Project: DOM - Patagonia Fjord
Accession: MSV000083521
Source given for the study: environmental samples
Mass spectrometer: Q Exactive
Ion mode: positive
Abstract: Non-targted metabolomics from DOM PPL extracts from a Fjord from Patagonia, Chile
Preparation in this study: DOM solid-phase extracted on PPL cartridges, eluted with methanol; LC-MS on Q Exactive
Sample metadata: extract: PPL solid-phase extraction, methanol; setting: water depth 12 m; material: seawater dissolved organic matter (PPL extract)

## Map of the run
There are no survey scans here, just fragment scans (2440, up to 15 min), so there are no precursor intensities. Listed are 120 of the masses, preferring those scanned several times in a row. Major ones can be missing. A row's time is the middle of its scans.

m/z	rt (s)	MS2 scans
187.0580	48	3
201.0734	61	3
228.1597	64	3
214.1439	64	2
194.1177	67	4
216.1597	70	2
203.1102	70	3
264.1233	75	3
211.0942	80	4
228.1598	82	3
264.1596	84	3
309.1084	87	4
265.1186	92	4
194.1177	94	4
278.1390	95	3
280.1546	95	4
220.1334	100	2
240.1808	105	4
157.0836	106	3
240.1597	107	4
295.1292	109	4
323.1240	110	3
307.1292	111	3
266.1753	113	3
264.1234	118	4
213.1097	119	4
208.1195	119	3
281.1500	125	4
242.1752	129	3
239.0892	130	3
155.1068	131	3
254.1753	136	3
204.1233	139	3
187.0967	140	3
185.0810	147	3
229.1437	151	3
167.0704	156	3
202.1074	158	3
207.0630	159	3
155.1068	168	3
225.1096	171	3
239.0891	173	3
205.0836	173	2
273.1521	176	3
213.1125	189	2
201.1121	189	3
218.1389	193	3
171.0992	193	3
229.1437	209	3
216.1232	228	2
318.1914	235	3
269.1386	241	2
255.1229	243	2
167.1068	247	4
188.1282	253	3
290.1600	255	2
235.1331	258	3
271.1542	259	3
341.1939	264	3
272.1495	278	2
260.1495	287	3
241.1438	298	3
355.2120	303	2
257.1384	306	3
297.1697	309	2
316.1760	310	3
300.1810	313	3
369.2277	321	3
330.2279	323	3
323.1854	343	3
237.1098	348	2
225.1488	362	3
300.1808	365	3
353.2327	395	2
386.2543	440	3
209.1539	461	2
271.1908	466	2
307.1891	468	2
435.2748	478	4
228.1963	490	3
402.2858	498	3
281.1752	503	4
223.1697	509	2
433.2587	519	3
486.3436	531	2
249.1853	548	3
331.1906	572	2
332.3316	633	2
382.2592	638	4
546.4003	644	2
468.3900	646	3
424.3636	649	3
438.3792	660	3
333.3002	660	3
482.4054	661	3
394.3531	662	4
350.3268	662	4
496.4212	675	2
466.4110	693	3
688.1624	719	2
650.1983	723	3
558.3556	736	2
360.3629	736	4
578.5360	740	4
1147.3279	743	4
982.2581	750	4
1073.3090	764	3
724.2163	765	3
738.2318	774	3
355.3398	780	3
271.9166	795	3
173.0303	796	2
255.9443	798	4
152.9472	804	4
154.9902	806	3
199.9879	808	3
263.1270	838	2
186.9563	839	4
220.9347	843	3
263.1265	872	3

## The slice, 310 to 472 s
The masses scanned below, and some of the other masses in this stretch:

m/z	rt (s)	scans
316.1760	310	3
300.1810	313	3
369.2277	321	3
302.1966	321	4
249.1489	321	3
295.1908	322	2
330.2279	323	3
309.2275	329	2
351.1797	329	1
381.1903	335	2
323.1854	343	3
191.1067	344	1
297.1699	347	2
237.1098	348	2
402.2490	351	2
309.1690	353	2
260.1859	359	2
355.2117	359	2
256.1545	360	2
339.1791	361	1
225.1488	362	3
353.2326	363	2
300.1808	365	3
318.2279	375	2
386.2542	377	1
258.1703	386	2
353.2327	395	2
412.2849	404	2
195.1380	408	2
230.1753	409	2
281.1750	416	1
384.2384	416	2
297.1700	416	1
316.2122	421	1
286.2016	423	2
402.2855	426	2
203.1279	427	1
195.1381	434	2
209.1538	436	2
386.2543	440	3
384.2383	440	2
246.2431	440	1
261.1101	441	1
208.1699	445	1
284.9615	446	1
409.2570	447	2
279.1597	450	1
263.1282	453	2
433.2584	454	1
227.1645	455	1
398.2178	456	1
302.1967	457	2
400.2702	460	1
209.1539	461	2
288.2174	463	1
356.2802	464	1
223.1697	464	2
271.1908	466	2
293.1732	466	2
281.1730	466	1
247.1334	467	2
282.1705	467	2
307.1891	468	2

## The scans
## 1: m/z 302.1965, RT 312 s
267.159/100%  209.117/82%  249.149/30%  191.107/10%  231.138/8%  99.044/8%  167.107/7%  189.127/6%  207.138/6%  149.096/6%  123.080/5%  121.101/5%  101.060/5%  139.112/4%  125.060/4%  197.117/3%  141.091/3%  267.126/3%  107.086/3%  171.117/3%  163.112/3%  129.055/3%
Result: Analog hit: Cyperanic acid | C=C(C(=O)O)C1CCC2(C)CCC(O)C2(C(C)=O)C1 | [M+NH4]+ | delta +18.0106 | +H2O. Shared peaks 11, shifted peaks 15. Ion formula C15H28NO5+. The scaffold is a hypothesis.
Annotated peaks: 267.159 C15H23O4+ loss of H2O + NH3; 249.149 C15H21O3+ loss of 2 H2O + NH3; 231.138 C15H19O2+; 209.117 C12H17O3+; 207.138 C13H19O2+; 191.107 C12H15O2+; 189.127 C13H17O+; 163.112 C11H15O+; 107.086 C8H11+

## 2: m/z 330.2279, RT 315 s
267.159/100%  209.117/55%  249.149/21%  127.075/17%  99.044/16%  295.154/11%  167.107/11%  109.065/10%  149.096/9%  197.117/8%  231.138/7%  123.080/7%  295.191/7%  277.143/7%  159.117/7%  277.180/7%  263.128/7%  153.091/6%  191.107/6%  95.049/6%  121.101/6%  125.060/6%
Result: Likely formula C17H28O5 ([M+NH4]+, ion C17H32NO5+). A better scan would help confirm this.
Annotated peaks: 295.191 C17H27O4+ loss of H2O + NH3; 277.180 C17H25O3+ loss of 2 H2O + NH3; 267.159 C15H23O4+; 249.149 C15H21O3+; 231.138 C15H19O2+; 197.117 C11H17O3+; 167.107 C10H15O2+; 159.117 C12H15+; 153.091 C9H13O2+; 127.075 C7H11O2+; 125.060 C7H9O2+; 109.065 C7H9O+; 99.044 C5H7O2+; 95.049 C6H7O+

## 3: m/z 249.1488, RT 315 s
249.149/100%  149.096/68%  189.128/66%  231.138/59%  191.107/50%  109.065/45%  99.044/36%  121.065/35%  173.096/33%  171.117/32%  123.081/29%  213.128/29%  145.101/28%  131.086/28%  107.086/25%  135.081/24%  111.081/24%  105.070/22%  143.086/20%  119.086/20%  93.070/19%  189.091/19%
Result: The ion is C15H21O3+.
Annotated peaks: 249.149 C15H21O3+ (precursor); 231.138 C15H19O2+ loss of H2O; 213.128 C15H17O+ loss of 2 H2O; 191.107 C12H15O2+ loss of C3H6O; 189.128 C13H17O+ loss of C2H4O2; 189.091 C12H13O2+ loss of C3H8O; 173.096 C12H13O+ loss of C3H8O2; 171.117 C13H15+ loss of C2H6O3; 143.086 C11H11+; 131.086 C10H11+; 121.065 C8H9O+; 119.086 C9H11+; 111.081 C7H11O+; 109.065 C7H9O+; 107.086 C8H11+; 105.070 C8H9+; 99.044 C5H7O2+; 93.070 C7H9+

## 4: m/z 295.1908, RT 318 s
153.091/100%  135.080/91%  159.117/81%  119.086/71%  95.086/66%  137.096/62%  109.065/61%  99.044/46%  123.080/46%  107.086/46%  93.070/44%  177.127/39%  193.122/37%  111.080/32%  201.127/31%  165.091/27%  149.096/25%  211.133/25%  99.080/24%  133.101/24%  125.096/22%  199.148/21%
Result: Likely formula C17H26O4 ([M+H]+, ion C17H27O4+).
Annotated peaks: 211.133 C12H19O3+ loss of C5H8O; 201.127 C14H17O+; 199.148 C15H19+; 193.122 C12H17O2+; 177.127 C12H17O+; 165.091 C10H13O2+; 159.117 C12H15+; 153.091 C9H13O2+; 137.096 C9H13O+; 125.096 C8H13O+; 119.086 C9H11+; 111.080 C7H11O+; 109.065 C7H9O+; 107.086 C8H11+; 99.080 C6H11O+; 99.044 C5H7O2+; 95.086 C7H11+; 93.070 C7H9+

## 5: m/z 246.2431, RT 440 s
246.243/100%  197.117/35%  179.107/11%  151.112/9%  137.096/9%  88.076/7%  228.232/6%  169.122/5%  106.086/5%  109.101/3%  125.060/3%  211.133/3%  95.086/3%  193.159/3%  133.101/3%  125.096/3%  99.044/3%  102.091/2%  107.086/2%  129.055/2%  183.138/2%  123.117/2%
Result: Likely formula C14H28O2 ([M+NH4]+, ion C14H32NO2+).

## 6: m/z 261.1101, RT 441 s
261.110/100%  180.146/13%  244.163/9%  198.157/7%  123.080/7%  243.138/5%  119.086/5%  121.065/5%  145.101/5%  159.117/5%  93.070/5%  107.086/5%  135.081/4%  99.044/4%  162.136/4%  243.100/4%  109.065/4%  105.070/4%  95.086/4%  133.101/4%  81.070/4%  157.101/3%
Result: Likely formula C13H18O4 ([M+Na]+, ion C13H18NaO4+).
Annotated peaks: 261.110 C13H18NaO4+ (precursor); 159.117 C12H15+; 157.101 C12H13+; 121.065 C8H9O+; 119.086 C9H11+; 109.065 C7H9O+; 107.086 C8H11+; 105.070 C8H9+; 99.044 C5H7O2+; 95.086 C7H11+; 93.070 C7H9+; 81.070 C6H9+

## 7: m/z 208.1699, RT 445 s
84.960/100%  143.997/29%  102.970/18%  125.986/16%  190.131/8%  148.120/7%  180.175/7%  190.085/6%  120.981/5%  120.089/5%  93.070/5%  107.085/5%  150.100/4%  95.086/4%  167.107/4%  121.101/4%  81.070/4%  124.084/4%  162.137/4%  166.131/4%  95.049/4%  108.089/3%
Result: The ion is C13H22NO+. A better scan would help confirm this. Some main peaks are unassigned, so the spectrum may be mixed.

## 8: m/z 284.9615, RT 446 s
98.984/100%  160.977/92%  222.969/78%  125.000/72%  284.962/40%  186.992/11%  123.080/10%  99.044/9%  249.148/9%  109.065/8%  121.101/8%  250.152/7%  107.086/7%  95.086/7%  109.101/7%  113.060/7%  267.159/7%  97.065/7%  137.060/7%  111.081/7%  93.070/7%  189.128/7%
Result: Tentatively Tris(2-chloroethyl) phosphate, O=P(OCCCl)(OCCCl)OCCCl or a related isomer (C6H12Cl3O4P, [M+H]+).
Annotated peaks: 284.962 C6H13Cl3O4P+ (precursor); 97.065 C6H9O+
Candidates for C6H12Cl3O4P [M+H]+, with the chance of each: Tris(2-chloroethyl) phosphate, O=P(OCCCl)(OCCCl)OCCCl, p=0.17; not listed, p=0.83

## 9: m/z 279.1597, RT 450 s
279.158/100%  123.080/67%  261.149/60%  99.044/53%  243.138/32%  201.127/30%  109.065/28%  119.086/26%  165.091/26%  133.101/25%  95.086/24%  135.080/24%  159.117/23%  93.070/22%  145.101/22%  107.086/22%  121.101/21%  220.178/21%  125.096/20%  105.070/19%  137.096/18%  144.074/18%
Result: The ion is C16H23O4+.
Annotated peaks: 279.158 C16H23O4+ (precursor); 261.149 C16H21O3+ loss of H2O; 243.138 C16H19O2+ loss of 2 H2O; 201.127 C14H17O+ loss of C2H6O3; 165.091 C10H13O2+; 159.117 C12H15+; 137.096 C9H13O+; 125.096 C8H13O+; 119.086 C9H11+; 109.065 C7H9O+; 107.086 C8H11+; 105.070 C8H9+; 99.044 C5H7O2+; 95.086 C7H11+; 93.070 C7H9+

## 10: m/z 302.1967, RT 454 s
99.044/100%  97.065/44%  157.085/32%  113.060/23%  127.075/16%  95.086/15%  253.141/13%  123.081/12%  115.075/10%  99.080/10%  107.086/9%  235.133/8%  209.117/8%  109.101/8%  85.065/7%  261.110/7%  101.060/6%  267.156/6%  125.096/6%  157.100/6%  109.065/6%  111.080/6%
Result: Likely formula C15H24O5 ([M+NH4]+, ion C15H28NO5+).
Annotated peaks: 235.133 C14H19O3+; 209.117 C12H17O3+; 157.100 C12H13+; 157.085 C8H13O3+; 127.075 C7H11O2+; 125.096 C8H13O+; 115.075 C6H11O2+; 113.060 C6H9O2+; 111.080 C7H11O+; 109.101 C8H13+; 109.065 C7H9O+; 107.086 C8H11+; 101.060 C5H9O2+; 99.080 C6H11O+; 99.044 C5H7O2+; 97.065 C6H9O+; 95.086 C7H11+; 85.065 C5H9O+

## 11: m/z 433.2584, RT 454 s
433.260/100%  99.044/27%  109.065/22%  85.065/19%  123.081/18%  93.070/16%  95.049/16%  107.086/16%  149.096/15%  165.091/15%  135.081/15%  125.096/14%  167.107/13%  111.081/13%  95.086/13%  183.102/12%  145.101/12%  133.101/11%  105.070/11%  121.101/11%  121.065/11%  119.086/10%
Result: The ion is C25H37O6+.
Annotated peaks: 433.260 C25H37O6+ (precursor); 183.102 C10H15O3+; 167.107 C10H15O2+; 165.091 C10H13O2+; 125.096 C8H13O+; 121.065 C8H9O+; 119.086 C9H11+; 111.081 C7H11O+; 109.065 C7H9O+; 107.086 C8H11+; 105.070 C8H9+; 99.044 C5H7O2+; 95.086 C7H11+; 95.049 C6H7O+; 93.070 C7H9+; 85.065 C5H9O+

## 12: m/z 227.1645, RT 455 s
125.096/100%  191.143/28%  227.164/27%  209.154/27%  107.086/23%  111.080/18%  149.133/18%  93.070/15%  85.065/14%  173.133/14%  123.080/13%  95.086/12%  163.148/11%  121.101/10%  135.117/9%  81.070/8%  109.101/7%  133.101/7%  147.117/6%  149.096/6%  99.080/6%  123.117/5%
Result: The ion is C13H23O3+.
Annotated peaks: 227.164 C13H23O3+ (precursor); 209.154 C13H21O2+ loss of H2O; 191.143 C13H19O+ loss of 2 H2O; 173.133 C13H17+ loss of 3 H2O; 163.148 C12H19+ loss of CH2O2 + H2O; 149.133 C11H17+ loss of C2H6O3; 147.117 C11H15+; 135.117 C10H15+ loss of C3H8O3; 125.096 C8H13O+; 123.117 C9H15+; 111.080 C7H11O+; 109.101 C8H13+; 107.086 C8H11+; 99.080 C6H11O+; 95.086 C7H11+; 93.070 C7H9+; 85.065 C5H9O+; 81.070 C6H9+

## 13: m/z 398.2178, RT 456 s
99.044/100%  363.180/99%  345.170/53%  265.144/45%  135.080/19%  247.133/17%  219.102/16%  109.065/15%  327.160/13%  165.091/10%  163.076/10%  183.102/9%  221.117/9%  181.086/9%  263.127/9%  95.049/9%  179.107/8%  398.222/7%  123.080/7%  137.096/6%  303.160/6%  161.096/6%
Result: Likely formula C20H28O7 ([M+NH4]+, ion C20H32NO7+).
Annotated peaks: 363.180 C20H27O6+ loss of H2O + NH3; 345.170 C20H25O5+ loss of 2 H2O + NH3; 327.160 C20H23O4+; 303.160 C18H23O4+; 265.144 C15H21O4+; 263.127 C15H19O4+; 247.133 C15H19O3+; 221.117 C13H17O3+; 219.102 C13H15O3+; 183.102 C10H15O3+; 181.086 C10H13O3+; 179.107 C11H15O2+; 165.091 C10H13O2+; 163.076 C10H11O2+; 161.096 C11H13O+; 137.096 C9H13O+; 109.065 C7H9O+; 99.044 C5H7O2+; 95.049 C6H7O+

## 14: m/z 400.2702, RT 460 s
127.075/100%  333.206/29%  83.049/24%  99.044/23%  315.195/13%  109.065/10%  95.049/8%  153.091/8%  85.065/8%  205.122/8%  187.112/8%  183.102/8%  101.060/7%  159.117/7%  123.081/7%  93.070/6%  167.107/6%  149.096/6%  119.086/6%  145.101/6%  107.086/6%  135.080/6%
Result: Likely formula C21H34O6 ([M+NH4]+, ion C21H38NO6+).
Annotated peaks: 333.206 C20H29O4+; 315.195 C20H27O3+; 205.122 C13H17O2+; 187.112 C13H15O+; 183.102 C10H15O3+; 167.107 C10H15O2+; 159.117 C12H15+; 153.091 C9H13O2+; 127.075 C7H11O2+; 119.086 C9H11+; 109.065 C7H9O+; 107.086 C8H11+; 101.060 C5H9O2+; 99.044 C5H7O2+; 95.049 C6H7O+; 93.070 C7H9+; 85.065 C5H9O+; 83.049 C5H7O+

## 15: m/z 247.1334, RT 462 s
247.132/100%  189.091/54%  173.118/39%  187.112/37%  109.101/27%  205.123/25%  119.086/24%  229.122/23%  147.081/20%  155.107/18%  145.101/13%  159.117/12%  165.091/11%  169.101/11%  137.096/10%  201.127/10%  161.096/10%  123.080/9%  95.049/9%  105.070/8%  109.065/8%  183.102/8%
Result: The ion is C15H19O3+.
Annotated peaks: 247.132 C15H19O3+ (precursor); 229.122 C15H17O2+ loss of H2O; 205.123 C13H17O2+ loss of C2H2O; 201.127 C14H17O+ loss of CH2O2; 189.091 C12H13O2+ loss of C3H6O; 187.112 C13H15O+ loss of C2H4O2; 183.102 C10H15O3+ loss of C5H4; 169.101 C13H13+ loss of C2H6O3; 165.091 C10H13O2+ loss of C5H6O; 161.096 C11H13O+ loss of C4H6O2; 159.117 C12H15+ loss of C3H4O3; 155.107 C9H15O2+ loss of C6H4O; 147.081 C10H11O+; 137.096 C9H13O+; 119.086 C9H11+; 109.101 C8H13+; 109.065 C7H9O+; 105.070 C8H9+; 95.049 C6H7O+

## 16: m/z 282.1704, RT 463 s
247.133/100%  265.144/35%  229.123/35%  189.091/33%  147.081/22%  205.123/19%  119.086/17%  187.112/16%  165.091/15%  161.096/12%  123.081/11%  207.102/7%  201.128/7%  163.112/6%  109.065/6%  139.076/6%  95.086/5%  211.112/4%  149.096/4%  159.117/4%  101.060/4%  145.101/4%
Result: Likely formula C15H20O4 ([M+NH4]+, ion C15H24NO4+).
Annotated peaks: 265.144 C15H21O4+ loss of NH3; 247.133 C15H19O3+ loss of H2O + NH3; 229.123 C15H17O2+ loss of 2 H2O + NH3; 211.112 C15H15O+; 207.102 C12H15O3+ loss of C3H9NO; 205.123 C13H17O2+ loss of C2H7NO2; 201.128 C14H17O+; 189.091 C12H13O2+; 187.112 C13H15O+; 165.091 C10H13O2+; 163.112 C11H15O+; 161.096 C11H13O+; 159.117 C12H15+; 147.081 C10H11O+; 139.076 C8H11O2+; 119.086 C9H11+; 109.065 C7H9O+; 95.086 C7H11+

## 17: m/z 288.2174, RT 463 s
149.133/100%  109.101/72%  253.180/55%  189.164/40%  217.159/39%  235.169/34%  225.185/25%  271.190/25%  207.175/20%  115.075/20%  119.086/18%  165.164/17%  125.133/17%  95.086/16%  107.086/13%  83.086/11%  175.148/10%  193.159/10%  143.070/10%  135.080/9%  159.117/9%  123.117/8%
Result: The ion is C15H30NO4+.
Annotated peaks: 271.190 C15H27O4+ loss of NH3; 253.180 C15H25O3+ loss of H2O + NH3; 235.169 C15H23O2+ loss of 2 H2O + NH3; 225.185 C14H25O2+ loss of CH5NO2; 217.159 C15H21O+; 207.175 C14H23O+; 193.159 C13H21O+; 189.164 C14H21+; 175.148 C13H19+; 165.164 C12H21+; 159.117 C12H15+; 149.133 C11H17+; 143.070 C7H11O3+; 125.133 C9H17+; 123.117 C9H15+; 119.086 C9H11+; 115.075 C6H11O2+; 109.101 C8H13+; 107.086 C8H11+; 95.086 C7H11+; 83.086 C6H11+

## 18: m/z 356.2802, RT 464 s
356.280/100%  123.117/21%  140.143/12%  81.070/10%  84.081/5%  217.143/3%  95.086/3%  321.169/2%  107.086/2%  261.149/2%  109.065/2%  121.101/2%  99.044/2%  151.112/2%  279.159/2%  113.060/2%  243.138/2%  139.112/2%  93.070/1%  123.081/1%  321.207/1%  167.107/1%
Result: Likely formula C20H37NO4 ([M+H]+, ion C20H38NO4+).
Annotated peaks: 356.280 C20H38NO4+ (precursor); 217.143 C11H21O4+; 167.107 C10H15O2+; 151.112 C10H15O+; 140.143 C9H18N+; 139.112 C9H15O+; 123.117 C9H15+; 113.060 C6H9O2+; 109.065 C7H9O+; 107.086 C8H11+; 99.044 C5H7O2+; 95.086 C7H11+; 93.070 C7H9+; 84.081 C5H10N+; 81.070 C6H9+

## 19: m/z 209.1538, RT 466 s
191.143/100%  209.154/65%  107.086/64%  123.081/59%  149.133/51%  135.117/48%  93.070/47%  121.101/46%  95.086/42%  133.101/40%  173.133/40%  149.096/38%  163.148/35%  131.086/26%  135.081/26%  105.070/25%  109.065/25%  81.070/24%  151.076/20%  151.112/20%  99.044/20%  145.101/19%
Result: The ion is C13H21O2+.
Annotated peaks: 209.154 C13H21O2+ (precursor); 191.143 C13H19O+ loss of H2O; 173.133 C13H17+ loss of 2 H2O; 163.148 C12H19+ loss of CH2O2; 151.112 C10H15O+ loss of C3H6O; 151.076 C9H11O2+ loss of C4H10; 149.133 C11H17+ loss of C2H4O2; 135.117 C10H15+ loss of C3H6O2; 131.086 C10H11+; 109.065 C7H9O+; 107.086 C8H11+; 105.070 C8H9+; 99.044 C5H7O2+; 95.086 C7H11+; 93.070 C7H9+; 81.070 C6H9+

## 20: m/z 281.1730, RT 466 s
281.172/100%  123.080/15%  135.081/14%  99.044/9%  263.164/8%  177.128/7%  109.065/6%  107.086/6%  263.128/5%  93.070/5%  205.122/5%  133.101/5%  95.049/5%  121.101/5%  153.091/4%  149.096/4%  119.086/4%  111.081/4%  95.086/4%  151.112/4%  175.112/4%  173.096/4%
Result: Tentative composition C14H26NaO4+. The call may need more than this one scan.
Annotated peaks: 281.172 C14H26NaO4+ (precursor); 177.128 C12H17O+; 175.112 C12H15O+; 153.091 C9H13O2+; 151.112 C10H15O+; 119.086 C9H11+; 111.081 C7H11O+; 109.065 C7H9O+; 107.086 C8H11+; 99.044 C5H7O2+; 95.086 C7H11+; 95.049 C6H7O+; 93.070 C7H9+

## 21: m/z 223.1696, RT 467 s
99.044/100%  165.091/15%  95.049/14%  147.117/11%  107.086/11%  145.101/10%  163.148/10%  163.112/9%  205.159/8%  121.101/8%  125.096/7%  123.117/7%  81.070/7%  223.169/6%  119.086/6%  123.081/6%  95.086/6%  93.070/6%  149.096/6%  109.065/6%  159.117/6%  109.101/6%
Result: The ion is C14H23O2+.
Annotated peaks: 223.169 C14H23O2+ (precursor); 205.159 C14H21O+ loss of H2O; 165.091 C10H13O2+ loss of C4H10; 163.148 C12H19+ loss of C2H4O2; 163.112 C11H15O+ loss of C3H8O; 159.117 C12H15+; 147.117 C11H15+ loss of C3H8O2; 125.096 C8H13O+ loss of C6H10O; 123.117 C9H15+; 119.086 C9H11+; 109.101 C8H13+; 109.065 C7H9O+; 107.086 C8H11+; 99.044 C5H7O2+; 95.086 C7H11+; 95.049 C6H7O+; 93.070 C7H9+; 81.070 C6H9+

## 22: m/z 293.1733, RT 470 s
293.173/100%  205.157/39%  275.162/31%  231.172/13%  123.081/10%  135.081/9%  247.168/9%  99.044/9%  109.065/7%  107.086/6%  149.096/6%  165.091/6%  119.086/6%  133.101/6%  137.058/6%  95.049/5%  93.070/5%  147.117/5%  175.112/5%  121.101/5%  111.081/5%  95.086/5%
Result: Tentative composition C15H26NaO4+. A better scan would help confirm this.
Annotated peaks: 293.173 C15H26NaO4+ (precursor); 275.162 C15H24NaO3+ loss of H2O; 247.168 C14H24NaO2+ loss of CH2O2; 231.172 C14H24NaO+ loss of CH2O3; 205.157 C12H22NaO+ loss of C3H4O3; 175.112 C12H15O+; 165.091 C10H13O2+; 147.117 C11H15+; 137.058 C6H10NaO2+; 119.086 C9H11+; 111.081 C7H11O+; 109.065 C7H9O+; 107.086 C8H11+; 99.044 C5H7O2+; 95.086 C7H11+; 95.049 C6H7O+; 93.070 C7H9+

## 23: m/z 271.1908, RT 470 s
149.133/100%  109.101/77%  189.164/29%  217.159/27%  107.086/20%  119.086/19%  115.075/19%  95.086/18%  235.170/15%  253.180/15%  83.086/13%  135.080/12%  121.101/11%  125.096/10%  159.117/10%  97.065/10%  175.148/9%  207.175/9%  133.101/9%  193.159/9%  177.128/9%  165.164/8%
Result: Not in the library, but it fragments like Verrucarol (CC1=CC2OC3CC(O)C(C)(C2(CO)CC1)C31CO1) offset by +4.0313 = +H4. (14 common, 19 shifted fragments) Likely C15H26O4, observed as [M+H]+. The scaffold is a hypothesis.
Annotated peaks: 253.180 C15H25O3+ loss of H2O; 235.170 C15H23O2+ loss of 2 H2O; 217.159 C15H21O+ loss of 3 H2O; 207.175 C14H23O+ loss of CH2O2 + H2O; 193.159 C13H21O+ loss of C2H6O3; 189.164 C14H21+; 177.128 C12H17O+; 175.148 C13H19+; 165.164 C12H21+; 159.117 C12H15+; 149.133 C11H17+; 125.096 C8H13O+; 119.086 C9H11+; 109.101 C8H13+; 107.086 C8H11+; 97.065 C6H9O+; 95.086 C7H11+; 83.086 C6H11+

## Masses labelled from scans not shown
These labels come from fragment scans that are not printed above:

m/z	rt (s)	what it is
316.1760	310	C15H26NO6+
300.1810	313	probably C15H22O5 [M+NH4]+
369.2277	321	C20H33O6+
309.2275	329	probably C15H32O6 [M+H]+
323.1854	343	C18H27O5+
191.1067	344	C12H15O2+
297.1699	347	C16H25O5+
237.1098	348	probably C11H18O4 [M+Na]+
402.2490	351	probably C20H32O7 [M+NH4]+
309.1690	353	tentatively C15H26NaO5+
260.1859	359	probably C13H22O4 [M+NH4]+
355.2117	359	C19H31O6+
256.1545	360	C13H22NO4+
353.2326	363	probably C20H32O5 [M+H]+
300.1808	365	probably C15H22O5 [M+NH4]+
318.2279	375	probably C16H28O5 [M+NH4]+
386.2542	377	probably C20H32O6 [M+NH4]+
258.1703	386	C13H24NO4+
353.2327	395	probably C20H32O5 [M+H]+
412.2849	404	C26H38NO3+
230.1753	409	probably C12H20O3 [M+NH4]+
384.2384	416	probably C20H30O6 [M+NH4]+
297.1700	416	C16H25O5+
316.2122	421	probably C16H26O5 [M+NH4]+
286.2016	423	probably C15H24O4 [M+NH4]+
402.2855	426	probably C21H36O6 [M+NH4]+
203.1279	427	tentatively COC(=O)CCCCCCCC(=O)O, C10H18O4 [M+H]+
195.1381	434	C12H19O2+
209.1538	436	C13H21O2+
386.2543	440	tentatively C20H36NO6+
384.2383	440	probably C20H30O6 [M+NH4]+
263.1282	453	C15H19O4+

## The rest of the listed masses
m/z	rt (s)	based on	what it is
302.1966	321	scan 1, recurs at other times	C15H28NO5+ (perhaps background, or a peak's tail)
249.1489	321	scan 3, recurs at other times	C15H21O3+ (perhaps background, or a peak's tail)
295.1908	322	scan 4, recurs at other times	probably C17H26O4 [M+H]+ (perhaps background, or a peak's tail)
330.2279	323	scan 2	probably C17H28O5 [M+NH4]+
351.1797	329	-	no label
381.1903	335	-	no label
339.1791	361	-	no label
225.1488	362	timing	probably [M+H-H2O]+ of the molecule that gives 260.1859 (C13H22O4)
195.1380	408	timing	probably [M+H-H2O]+ of the molecule that gives 230.1753 (C12H20O3)
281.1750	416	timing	probably [M+H-H2O]+ of the molecule that gives 316.2122 (C16H26O5)
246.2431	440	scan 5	probably C14H28O2 [M+NH4]+
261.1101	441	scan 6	probably C13H18O4 [M+Na]+
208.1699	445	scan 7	probably C13H22NO+ (the spectrum may be mixed)
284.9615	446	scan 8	tentatively Tris(2-chloroethyl) phosphate or an isomer, C6H12Cl3O4P [M+H]+, usually a lab contaminant
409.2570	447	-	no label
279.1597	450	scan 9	C16H23O4+
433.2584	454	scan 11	C25H37O6+
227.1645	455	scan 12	C13H23O3+
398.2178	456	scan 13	probably C20H28O7 [M+NH4]+
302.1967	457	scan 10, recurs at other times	probably C15H24O5 [M+NH4]+ (perhaps background, or a peak's tail)
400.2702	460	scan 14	probably C21H34O6 [M+NH4]+
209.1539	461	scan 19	C13H21O2+
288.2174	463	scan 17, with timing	probably [M+NH4]+ of the molecule that gives 271.1908 (C15H26O4)
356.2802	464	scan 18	probably C20H37NO4 [M+H]+
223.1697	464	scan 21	C14H23O2+
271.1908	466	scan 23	probably C15H26O4 [M+H]+
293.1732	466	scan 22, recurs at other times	tentatively C15H26NaO4+ (perhaps background, or a peak's tail)
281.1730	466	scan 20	tentatively C14H26NaO4+
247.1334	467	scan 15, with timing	probably [M+H-H2O]+ of the molecule that gives 282.1705 (C15H20O4)
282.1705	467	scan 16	probably C15H20O4 [M+NH4]+
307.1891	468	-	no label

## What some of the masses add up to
- At 359 s, 2 masses probably come from one molecule, C13H22O4: 260.1859 [M+NH4]+ and 225.1488 [M+H-H2O]+.
- At 409 s, 2 masses probably come from one molecule, C12H20O3: 230.1753 [M+NH4]+ and 195.1380 [M+H-H2O]+.
- At 421 s, 2 masses probably come from one molecule, C16H26O5: 316.2122 [M+NH4]+ and 281.1750 [M+H-H2O]+.
- At 466 s, 2 masses probably come from one molecule, C15H26O4: 271.1908 [M+H]+ and 288.2174 [M+NH4]+.
- At 467 s, 2 masses probably come from one molecule, C15H20O4: 282.1705 [M+NH4]+ and 247.1334 [M+H-H2O]+.